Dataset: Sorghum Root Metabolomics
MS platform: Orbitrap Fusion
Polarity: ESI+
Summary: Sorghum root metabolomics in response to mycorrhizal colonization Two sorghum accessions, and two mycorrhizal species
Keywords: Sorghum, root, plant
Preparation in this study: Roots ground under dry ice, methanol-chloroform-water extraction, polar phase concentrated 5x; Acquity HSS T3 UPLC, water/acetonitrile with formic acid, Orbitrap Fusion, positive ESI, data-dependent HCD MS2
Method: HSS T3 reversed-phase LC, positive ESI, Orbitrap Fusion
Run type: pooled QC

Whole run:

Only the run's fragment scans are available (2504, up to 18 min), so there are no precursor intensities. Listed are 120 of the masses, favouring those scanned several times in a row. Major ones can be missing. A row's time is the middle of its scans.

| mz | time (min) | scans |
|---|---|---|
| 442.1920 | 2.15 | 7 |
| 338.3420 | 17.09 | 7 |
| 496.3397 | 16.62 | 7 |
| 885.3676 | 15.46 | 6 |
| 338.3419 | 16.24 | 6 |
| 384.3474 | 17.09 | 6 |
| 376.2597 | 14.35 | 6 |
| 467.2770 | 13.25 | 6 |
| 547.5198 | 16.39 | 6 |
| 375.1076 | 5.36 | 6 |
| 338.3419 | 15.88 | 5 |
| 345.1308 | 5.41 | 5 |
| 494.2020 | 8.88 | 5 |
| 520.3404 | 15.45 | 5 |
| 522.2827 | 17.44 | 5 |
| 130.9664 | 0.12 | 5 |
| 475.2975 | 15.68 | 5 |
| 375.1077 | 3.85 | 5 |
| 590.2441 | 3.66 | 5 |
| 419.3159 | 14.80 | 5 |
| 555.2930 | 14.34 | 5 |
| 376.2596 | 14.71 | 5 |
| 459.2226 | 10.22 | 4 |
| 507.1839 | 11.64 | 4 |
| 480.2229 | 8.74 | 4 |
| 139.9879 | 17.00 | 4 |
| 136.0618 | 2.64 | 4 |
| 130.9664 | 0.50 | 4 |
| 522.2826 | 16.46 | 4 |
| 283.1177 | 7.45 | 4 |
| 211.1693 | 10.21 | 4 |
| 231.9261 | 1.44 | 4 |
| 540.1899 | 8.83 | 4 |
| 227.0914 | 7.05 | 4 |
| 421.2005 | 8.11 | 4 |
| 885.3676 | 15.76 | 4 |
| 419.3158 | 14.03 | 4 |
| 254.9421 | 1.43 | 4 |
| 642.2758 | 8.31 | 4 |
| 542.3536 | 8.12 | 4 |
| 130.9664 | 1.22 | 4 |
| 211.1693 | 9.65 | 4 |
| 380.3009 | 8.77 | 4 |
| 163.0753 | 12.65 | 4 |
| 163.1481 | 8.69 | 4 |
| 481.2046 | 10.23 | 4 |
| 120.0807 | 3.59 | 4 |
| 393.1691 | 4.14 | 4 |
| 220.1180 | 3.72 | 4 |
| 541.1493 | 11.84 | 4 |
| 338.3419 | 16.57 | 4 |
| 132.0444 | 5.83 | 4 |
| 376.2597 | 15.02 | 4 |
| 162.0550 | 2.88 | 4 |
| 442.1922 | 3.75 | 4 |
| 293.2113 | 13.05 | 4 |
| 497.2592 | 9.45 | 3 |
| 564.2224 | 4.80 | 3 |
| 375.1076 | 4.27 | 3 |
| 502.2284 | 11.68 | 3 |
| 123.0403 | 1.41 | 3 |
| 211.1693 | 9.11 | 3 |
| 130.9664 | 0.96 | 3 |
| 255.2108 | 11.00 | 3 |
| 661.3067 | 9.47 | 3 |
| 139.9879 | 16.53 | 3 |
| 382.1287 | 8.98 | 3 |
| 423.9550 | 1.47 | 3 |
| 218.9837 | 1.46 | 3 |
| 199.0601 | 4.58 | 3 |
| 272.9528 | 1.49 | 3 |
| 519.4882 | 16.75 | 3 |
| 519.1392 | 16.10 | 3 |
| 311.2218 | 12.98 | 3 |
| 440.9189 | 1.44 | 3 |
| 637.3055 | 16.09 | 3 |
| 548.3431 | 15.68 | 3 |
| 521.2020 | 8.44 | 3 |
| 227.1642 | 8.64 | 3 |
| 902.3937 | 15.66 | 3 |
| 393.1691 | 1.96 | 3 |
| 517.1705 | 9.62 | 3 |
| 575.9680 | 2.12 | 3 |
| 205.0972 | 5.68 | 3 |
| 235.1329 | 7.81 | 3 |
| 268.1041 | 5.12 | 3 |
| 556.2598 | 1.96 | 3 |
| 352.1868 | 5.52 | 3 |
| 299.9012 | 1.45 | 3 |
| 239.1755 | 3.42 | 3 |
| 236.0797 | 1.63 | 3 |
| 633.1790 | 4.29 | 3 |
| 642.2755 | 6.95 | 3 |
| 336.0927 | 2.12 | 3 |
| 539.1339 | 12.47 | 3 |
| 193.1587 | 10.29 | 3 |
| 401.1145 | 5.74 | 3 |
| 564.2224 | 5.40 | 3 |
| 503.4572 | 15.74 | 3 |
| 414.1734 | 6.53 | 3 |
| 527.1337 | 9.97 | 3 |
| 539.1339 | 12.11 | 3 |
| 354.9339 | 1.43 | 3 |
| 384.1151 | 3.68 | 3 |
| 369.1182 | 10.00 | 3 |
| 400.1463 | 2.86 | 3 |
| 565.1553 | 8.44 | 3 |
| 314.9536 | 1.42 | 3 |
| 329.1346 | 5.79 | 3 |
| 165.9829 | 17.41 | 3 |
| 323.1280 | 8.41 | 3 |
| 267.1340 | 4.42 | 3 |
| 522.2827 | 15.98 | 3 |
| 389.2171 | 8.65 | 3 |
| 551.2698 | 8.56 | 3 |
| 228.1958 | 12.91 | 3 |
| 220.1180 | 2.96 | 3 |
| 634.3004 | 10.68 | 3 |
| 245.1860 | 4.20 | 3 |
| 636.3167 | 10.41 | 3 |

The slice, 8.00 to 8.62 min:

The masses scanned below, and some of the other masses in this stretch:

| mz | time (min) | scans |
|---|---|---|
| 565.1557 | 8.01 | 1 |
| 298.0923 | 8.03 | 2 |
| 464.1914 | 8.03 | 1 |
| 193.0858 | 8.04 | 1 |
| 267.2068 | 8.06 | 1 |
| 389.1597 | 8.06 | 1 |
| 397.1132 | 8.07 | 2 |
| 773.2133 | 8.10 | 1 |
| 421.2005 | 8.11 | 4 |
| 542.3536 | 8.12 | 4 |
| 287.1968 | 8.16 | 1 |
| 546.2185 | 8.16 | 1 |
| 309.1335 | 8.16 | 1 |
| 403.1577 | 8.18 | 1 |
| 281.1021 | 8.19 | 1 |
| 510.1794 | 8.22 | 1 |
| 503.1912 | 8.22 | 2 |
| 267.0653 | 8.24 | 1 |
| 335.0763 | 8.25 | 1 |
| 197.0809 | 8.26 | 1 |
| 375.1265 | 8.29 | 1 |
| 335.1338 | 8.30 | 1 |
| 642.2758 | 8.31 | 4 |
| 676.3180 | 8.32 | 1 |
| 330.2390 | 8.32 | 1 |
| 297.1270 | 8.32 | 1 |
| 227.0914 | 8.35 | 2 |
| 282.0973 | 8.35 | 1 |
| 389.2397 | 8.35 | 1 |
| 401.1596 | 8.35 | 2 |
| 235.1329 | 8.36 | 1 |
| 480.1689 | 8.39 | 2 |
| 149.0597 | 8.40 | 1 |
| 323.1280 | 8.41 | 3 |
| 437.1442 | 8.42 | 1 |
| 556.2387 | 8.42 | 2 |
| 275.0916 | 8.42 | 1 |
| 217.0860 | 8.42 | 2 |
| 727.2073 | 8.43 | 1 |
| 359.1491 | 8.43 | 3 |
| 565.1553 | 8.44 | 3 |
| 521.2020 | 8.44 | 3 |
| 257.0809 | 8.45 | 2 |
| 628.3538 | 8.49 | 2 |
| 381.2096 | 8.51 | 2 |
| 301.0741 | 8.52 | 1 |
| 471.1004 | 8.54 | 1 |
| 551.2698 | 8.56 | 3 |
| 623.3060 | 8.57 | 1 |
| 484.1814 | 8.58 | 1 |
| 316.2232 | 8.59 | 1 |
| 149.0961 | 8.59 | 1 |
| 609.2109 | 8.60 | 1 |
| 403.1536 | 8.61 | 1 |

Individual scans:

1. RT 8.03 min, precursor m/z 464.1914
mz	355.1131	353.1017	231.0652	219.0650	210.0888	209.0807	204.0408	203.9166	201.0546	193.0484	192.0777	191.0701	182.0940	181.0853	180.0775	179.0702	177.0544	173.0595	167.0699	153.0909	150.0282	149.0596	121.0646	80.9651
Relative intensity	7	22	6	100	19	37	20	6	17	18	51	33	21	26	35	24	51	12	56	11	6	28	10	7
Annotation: C23H30NO9+; most likely C23H26O9 as [M+NH4]+. No structure assigned.
Peak formulas, by exact mass:
- 121.0646 C8H9O+
- 149.0596 C9H9O2+
- 153.0909 C9H13O2+
- 167.0699 C9H11O3+
- 173.0595 C11H9O2+
- 177.0544 C10H9O3+
- 179.0702 C10H11O3+
- 180.0775 C10H12O3+•
- 181.0853 C10H13O3+
- 182.0940 C10H14O3+•
- 191.0701 C11H11O3+
- 192.0777 C11H12O3+•
- 193.0484 C10H9O4+
- 201.0546 C12H9O3+
- 204.0408 C11H8O4+•
- 209.0807 C11H13O4+
- 210.0888 C11H14O4+•
- 219.0650 C12H11O4+
- 231.0652 C13H11O4+
- 353.1017 C20H17O6+

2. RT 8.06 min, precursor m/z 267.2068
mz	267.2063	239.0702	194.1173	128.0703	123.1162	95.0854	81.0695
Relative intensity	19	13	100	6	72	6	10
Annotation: Ion formula C15H27N2O2+; adduct and structure open.
Peak formulas, by exact mass:
- 81.0695 C6H9+
- 95.0854 C7H11+
- 123.1162 C9H15+
- 128.0703 C6H10NO2+
- 194.1173 C11H16NO2+
- 267.2063 precursor

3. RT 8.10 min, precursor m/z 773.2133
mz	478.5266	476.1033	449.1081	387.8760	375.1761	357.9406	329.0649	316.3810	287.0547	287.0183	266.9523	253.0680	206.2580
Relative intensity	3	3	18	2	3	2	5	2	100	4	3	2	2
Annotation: Likely Kaempferol 3-sophoroside-7-glucoside, O=c1c(OC2OC(CO)C(O)C(O)C2OC2OC(CO)C(O)C(O)C2O)c(-c2ccc(O)cc2)oc2cc(OC3OC(CO)C(O)C(O)C3O)cc(O)c12 or a close isomer (C33H40O21, [M+H]+).
Peak formulas, by exact mass:
- 287.0547 C15H11O6+
- 329.0649 C17H13O7+

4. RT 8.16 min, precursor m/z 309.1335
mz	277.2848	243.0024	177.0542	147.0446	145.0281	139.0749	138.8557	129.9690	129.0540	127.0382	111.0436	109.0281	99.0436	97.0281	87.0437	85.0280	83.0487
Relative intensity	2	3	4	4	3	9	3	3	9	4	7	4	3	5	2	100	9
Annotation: Ion formula C16H21O6+; adduct and structure open.
Peak formulas, by exact mass:
- 83.0487 C5H7O+
- 85.0280 C4H5O2+
- 97.0281 C5H5O2+
- 111.0436 C6H7O2+
- 129.0540 C6H9O3+
- 139.0749 C8H11O2+

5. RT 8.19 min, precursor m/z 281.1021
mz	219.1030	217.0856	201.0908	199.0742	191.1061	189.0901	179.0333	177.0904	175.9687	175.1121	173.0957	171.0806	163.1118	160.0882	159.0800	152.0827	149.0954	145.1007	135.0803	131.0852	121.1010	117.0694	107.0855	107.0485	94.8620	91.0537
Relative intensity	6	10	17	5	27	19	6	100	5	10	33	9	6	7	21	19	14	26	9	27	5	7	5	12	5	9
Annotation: C14H17O6+; most likely C14H16O6 as [M+H]+. No structure assigned.
Peak formulas, by exact mass:
- 91.0537 C7H7+
- 107.0485 C7H7O+
- 107.0855 C8H11+
- 117.0694 C9H9+
- 121.1010 C9H13+
- 131.0852 C10H11+
- 135.0803 C9H11O+
- 145.1007 C11H13+
- 149.0954 C10H13O+
- 152.0827 C9H12O2+•
- 159.0800 C11H11O+
- 163.1118 C11H15O+
- 171.0806 C12H11O+
- 173.0957 C12H13O+
- 175.1121 C12H15O+
- 177.0904 C11H13O2+
- 179.0333 C9H7O4+
- 189.0901 C12H13O2+
- 191.1061 C12H15O2+
- 199.0742 C13H11O2+
- 201.0908 C13H13O2+
- 217.0856 C13H13O3+

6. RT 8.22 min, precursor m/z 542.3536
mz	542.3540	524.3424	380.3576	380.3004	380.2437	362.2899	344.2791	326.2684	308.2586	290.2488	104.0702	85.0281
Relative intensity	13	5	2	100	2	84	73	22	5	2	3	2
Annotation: C25H52NO11+; most likely C25H51NO11 as [M+H]+. No structure assigned.
Peak formulas, by exact mass:
- 344.2791 C19H38NO4+
- 362.2899 C19H40NO5+
- 380.3004 C19H42NO6+
- 524.3424 C25H50NO10+
- 542.3540 precursor

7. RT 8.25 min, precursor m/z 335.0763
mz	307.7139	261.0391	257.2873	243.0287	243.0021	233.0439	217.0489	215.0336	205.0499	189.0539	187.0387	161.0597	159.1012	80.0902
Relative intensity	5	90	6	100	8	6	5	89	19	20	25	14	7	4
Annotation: C16H15O8+; most likely C16H14O8 as [M+H]+. No structure assigned.
Peak formulas, by exact mass:
- 161.0597 C10H9O2+
- 187.0387 C11H7O3+
- 189.0539 C11H9O3+
- 215.0336 C12H7O4+
- 217.0489 C12H9O4+
- 233.0439 C12H9O5+
- 243.0287 C13H7O5+
- 261.0391 C13H9O6+

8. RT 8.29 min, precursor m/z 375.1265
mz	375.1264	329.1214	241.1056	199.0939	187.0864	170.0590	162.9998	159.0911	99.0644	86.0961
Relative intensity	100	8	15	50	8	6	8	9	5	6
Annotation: Losses from the precursor: C6H8O6 to 199.0939. Low-mass fragments fit 159.0911 C10H11N2+, 86.0961 C5H12N+. Commonly read as 159.0911 (tryptophan immonium), though other structures fit.

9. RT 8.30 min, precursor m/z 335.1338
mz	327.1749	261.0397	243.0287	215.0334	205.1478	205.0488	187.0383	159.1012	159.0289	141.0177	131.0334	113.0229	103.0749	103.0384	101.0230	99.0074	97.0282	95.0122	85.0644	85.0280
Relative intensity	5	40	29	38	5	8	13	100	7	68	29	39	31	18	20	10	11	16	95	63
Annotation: Ion formula C14H23O9+; adduct and structure open.
Peak formulas, by exact mass:
- 85.0280 C4H5O2+
- 85.0644 C5H9O+
- 95.0122 C5H3O2+
- 97.0282 C5H5O2+
- 99.0074 C4H3O3+
- 101.0230 C4H5O3+
- 103.0384 C4H7O3+
- 103.0749 C5H11O2+
- 113.0229 C5H5O3+
- 131.0334 C5H7O4+
- 141.0177 C6H5O4+
- 159.0289 C6H7O5+
- 159.1012 C8H15O3+
- 187.0383 C11H7O3+
- 205.0488 C11H9O4+

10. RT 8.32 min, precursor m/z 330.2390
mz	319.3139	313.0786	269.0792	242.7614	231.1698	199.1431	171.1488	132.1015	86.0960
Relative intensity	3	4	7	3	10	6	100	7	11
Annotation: C16H32N3O4+; most likely C16H31N3O4 as [M+H]+. No structure assigned.
Peak formulas, by exact mass:
- 86.0960 C5H12N+
- 132.1015 C6H14NO2+
- 171.1488 C9H19N2O+
- 199.1431 C10H19N2O2+
- 231.1698 C11H23N2O3+
Possible structures for C16H31N3O4 [M+H]+ (probability):
- Val-Val-Ile, CCC(C)C(NC(=O)C(NC(=O)C(N)C(C)C)C(C)C)C(=O)O: 0.25
- Val-Val-Leu, CC(C)CC(NC(=O)C(NC(=O)C(N)C(C)C)C(C)C)C(=O)O: 0.16
- none of these: 0.59

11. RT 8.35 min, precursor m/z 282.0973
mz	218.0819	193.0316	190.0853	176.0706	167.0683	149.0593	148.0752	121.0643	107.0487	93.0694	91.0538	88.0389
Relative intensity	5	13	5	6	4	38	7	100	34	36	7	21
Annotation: C13H16NO6+; most likely C13H15NO6 as [M+H]+. No structure assigned.
Peak formulas, by exact mass:
- 88.0389 C3H6NO2+
- 91.0538 C7H7+
- 93.0694 C7H9+
- 107.0487 C7H7O+
- 121.0643 C8H9O+
- 148.0752 C9H10NO+
- 149.0593 C9H9O2+
- 176.0706 C10H10NO2+
- 190.0853 C11H12NO2+

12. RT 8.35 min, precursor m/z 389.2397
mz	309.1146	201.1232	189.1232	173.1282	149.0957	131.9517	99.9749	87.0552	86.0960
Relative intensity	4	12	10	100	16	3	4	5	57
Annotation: C17H33N4O6+; most likely C17H32N4O6 as [M+H]+. No structure assigned.
Peak formulas, by exact mass:
- 86.0960 C5H12N+
- 87.0552 C3H7N2O+
- 149.0957 C10H13O+
- 173.1282 C8H17N2O2+
- 189.1232 C8H17N2O3+
- 201.1232 C9H17N2O3+
Possible structures for C17H32N4O6 [M+H]+ (probability):
- CC(C)CC(NC(=O)C(N)CO)C(=O)NC(CC(C)C)C(=O)NCC(=O)O (in silico): 0.12
- CCC(C)C(NC(=O)C(N)CO)C(=O)NC(CC(C)C)C(=O)NCC(=O)O (in silico): 0.03
- none of these: 0.85

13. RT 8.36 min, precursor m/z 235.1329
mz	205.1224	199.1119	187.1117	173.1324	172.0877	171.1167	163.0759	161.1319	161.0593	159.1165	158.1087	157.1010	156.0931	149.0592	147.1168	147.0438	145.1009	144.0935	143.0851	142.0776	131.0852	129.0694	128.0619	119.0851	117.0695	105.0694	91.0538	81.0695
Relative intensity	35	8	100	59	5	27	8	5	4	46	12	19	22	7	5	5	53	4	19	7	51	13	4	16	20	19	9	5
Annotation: C14H19O3+; most likely C14H18O3 as [M+H]+. No structure assigned.
Peak formulas, by exact mass:
- 81.0695 C6H9+
- 91.0538 C7H7+
- 105.0694 C8H9+
- 117.0695 C9H9+
- 119.0851 C9H11+
- 129.0694 C10H9+
- 131.0852 C10H11+
- 143.0851 C11H11+
- 145.1009 C11H13+
- 147.0438 C9H7O2+
- 147.1168 C11H15+
- 149.0592 C9H9O2+
- 156.0931 C12H12+•
- 157.1010 C12H13+
- 158.1087 C12H14+•
- 159.1165 C12H15+
- 161.0593 C10H9O2+
- 161.1319 C12H17+
- 171.1167 C13H15+
- 173.1324 C13H17+
- 187.1117 C13H15O+
- 199.1119 C14H15O+
- 205.1224 C13H17O2+
Possible structures for C14H18O3 [M+H]+ (probability):
- Pterosin G, Cc1cc2c(c(C)c1CCO)C(=O)C(CO)C2: 0.07
- CC1=CC2CC(C)(C)C(O)C2C2=C1COC2=O: 0.04
- none of these: 0.89

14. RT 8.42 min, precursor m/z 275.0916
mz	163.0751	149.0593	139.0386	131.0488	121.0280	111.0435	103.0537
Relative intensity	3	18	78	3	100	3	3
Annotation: C15H14O5, seen as [M+H]+. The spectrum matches Afzelechin, Oc1ccc(C2Oc3cc(O)cc(O)c3CC2O)cc1 (MSI level 2).
Peak formulas, by exact mass:
- 103.0537 C8H7+
- 111.0435 C6H7O2+
- 121.0280 C7H5O2+
- 131.0488 C9H7O+
- 139.0386 C7H7O3+
- 149.0593 C9H9O2+
- 163.0751 C10H11O2+

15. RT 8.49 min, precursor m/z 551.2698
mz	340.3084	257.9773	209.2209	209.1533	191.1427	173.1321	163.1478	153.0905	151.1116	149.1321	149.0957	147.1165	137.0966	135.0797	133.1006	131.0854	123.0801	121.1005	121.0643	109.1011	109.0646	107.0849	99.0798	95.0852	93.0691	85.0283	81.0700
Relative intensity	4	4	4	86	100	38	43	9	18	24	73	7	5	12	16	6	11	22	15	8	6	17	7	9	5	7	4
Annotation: C25H43O13+; most likely C25H42O13 as [M+H]+. No structure assigned.
Peak formulas, by exact mass:
- 81.0700 C6H9+
- 85.0283 C4H5O2+
- 93.0691 C7H9+
- 95.0852 C7H11+
- 99.0798 C6H11O+
- 107.0849 C8H11+
- 109.0646 C7H9O+
- 109.1011 C8H13+
- 121.0643 C8H9O+
- 121.1005 C9H13+
- 123.0801 C8H11O+
- 131.0854 C10H11+
- 133.1006 C10H13+
- 135.0797 C9H11O+
- 137.0966 C9H13O+
- 147.1165 C11H15+
- 149.0957 C10H13O+
- 149.1321 C11H17+
- 151.1116 C10H15O+
- 153.0905 C9H13O2+
- 163.1478 C12H19+
- 173.1321 C13H17+
- 191.1427 C13H19O+
- 209.1533 C13H21O2+

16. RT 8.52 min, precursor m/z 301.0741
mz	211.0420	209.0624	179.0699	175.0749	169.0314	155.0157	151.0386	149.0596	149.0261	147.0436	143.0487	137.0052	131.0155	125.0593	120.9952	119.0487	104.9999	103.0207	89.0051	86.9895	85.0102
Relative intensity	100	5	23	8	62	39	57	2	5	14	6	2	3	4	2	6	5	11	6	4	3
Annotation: Ion formula C13H17O6S+; adduct and structure open.
Peak formulas, by exact mass:
- 89.0051 C3H5OS+
- 103.0207 C4H7OS+
- 104.9999 C3H5O2S+
- 119.0487 C8H7O+
- 125.0593 C7H9O2+
- 143.0487 C10H7O+
- 147.0436 C9H7O2+
- 149.0261 C5H9O3S+
- 151.0386 C8H7O3+
- 155.0157 C7H7O2S+
- 169.0314 C8H9O2S+
- 175.0749 C11H11O2+
- 179.0699 C10H11O3+
- 209.0624 C11H13O2S+
- 211.0420 C10H11O3S+

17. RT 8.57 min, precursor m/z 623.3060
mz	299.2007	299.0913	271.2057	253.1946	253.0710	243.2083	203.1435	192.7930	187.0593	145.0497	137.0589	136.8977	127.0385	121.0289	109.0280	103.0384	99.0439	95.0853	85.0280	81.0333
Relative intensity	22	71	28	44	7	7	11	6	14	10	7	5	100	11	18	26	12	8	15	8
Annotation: Ion formula C32H47O12+; adduct and structure open.
Peak formulas, by exact mass:
- 81.0333 C5H5O+
- 85.0280 C4H5O2+
- 95.0853 C7H11+
- 99.0439 C5H7O2+
- 103.0384 C4H7O3+
- 109.0280 C6H5O2+
- 121.0289 C7H5O2+
- 127.0385 C6H7O3+
- 137.0589 C8H9O2+
- 145.0497 C6H9O4+
- 187.0593 C8H11O5+
- 253.1946 C19H25+
- 271.2057 C19H27O+
- 299.0913 C17H15O5+

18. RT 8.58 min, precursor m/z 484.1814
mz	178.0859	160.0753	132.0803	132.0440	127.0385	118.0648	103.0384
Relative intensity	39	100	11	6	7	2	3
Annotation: Ion formula C22H30NO11+; adduct and structure open.
Peak formulas, by exact mass:
- 127.0385 C6H7O3+
- 132.0440 C8H6NO+
- 132.0803 C9H10N+
- 160.0753 C10H10NO+
- 178.0859 C10H12NO2+

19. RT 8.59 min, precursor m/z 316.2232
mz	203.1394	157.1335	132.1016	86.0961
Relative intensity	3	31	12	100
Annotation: C15H30N3O4+; most likely C15H29N3O4 as [M+H]+. No structure assigned.
Peak formulas, by exact mass:
- 86.0961 C5H12N+
- 132.1016 C6H14NO2+
- 157.1335 C8H17N2O+
Possible structures for C15H29N3O4 [M+H]+ (probability):
- Leu-Ala-Leu, CC(C)CC(N)C(=O)NC(C)C(=O)NC(CC(C)C)C(=O)O: 0.13
- none of these: 0.87

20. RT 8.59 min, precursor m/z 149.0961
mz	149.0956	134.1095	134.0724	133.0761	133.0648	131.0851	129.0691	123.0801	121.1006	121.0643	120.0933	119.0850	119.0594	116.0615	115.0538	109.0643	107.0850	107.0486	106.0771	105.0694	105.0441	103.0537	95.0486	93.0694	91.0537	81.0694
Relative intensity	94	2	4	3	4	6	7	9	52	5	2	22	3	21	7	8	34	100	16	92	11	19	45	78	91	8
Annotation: Ion formula C10H13O+; adduct and structure open.
Peak formulas, by exact mass:
- 81.0694 C6H9+
- 91.0537 C7H7+
- 93.0694 C7H9+
- 95.0486 C6H7O+
- 103.0537 C8H7+
- 105.0694 C8H9+
- 106.0771 C8H10+•
- 107.0486 C7H7O+
- 107.0850 C8H11+
- 109.0643 C7H9O+
- 115.0538 C9H7+
- 116.0615 C9H8+•
- 119.0850 C9H11+
- 121.0643 C8H9O+
- 121.1006 C9H13+
- 123.0801 C8H11O+
- 131.0851 C10H11+
- 149.0956 precursor

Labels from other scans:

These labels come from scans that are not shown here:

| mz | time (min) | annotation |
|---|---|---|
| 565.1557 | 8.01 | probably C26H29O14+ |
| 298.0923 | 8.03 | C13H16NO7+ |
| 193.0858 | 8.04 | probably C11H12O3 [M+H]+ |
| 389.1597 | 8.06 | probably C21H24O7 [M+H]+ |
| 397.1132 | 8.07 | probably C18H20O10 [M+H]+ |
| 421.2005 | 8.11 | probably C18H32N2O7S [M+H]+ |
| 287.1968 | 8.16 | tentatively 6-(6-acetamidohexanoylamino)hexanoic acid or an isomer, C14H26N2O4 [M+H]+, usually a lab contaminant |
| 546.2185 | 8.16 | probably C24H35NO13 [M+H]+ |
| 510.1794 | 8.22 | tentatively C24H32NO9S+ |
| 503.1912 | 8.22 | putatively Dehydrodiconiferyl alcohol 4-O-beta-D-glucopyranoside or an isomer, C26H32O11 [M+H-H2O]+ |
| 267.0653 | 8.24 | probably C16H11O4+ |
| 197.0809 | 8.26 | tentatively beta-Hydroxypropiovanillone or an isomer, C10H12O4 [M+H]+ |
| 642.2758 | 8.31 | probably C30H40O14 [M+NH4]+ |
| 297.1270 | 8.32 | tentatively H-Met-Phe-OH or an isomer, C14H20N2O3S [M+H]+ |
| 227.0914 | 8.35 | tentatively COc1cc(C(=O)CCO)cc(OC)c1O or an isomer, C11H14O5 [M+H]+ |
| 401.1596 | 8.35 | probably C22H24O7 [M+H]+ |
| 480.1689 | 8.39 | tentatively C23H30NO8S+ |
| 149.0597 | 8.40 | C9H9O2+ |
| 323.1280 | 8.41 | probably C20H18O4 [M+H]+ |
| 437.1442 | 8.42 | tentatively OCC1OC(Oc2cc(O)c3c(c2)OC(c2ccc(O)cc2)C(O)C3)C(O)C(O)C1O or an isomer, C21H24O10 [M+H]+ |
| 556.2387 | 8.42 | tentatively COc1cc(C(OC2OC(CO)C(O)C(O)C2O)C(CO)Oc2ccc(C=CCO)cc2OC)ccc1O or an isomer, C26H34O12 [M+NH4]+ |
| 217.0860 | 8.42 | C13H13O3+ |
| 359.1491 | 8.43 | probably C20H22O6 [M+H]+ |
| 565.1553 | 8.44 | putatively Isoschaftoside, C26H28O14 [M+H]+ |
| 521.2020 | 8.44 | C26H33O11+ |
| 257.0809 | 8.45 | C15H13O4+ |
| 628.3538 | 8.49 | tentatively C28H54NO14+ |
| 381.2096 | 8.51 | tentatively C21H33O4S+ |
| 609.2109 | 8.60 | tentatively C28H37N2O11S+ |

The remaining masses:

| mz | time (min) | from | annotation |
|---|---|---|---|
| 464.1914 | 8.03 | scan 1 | probably C23H26O9 [M+NH4]+ |
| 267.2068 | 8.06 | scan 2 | C15H27N2O2+ |
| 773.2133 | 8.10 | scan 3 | likely Kaempferol 3-sophoroside-7-glucoside or an isomer, C33H40O21 [M+H]+ |
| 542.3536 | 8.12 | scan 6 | probably C25H51NO11 [M+H]+ |
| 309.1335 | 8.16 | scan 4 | C16H21O6+ |
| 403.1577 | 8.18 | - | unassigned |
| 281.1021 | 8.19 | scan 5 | probably C14H16O6 [M+H]+ |
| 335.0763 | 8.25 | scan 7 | probably C16H14O8 [M+H]+ |
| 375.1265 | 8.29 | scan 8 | unassigned |
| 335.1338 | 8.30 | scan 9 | C14H23O9+ |
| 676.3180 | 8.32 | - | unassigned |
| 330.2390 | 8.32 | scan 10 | probably C16H31N3O4 [M+H]+ |
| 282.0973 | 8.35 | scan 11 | probably C13H15NO6 [M+H]+ |
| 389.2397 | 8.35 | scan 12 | probably C17H32N4O6 [M+H]+ |
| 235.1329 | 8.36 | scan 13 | probably C14H18O3 [M+H]+ |
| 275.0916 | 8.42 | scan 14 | putatively Afzelechin, C15H14O5 [M+H]+ |
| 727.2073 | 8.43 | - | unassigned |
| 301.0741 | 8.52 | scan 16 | C13H17O6S+ |
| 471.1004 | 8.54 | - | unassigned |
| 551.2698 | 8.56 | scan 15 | probably C25H42O13 [M+H]+ |
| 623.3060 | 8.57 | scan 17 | C32H47O12+ |
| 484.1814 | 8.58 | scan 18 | C22H30NO11+ |
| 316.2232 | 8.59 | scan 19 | probably C15H29N3O4 [M+H]+ |
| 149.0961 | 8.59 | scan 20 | C10H13O+ |
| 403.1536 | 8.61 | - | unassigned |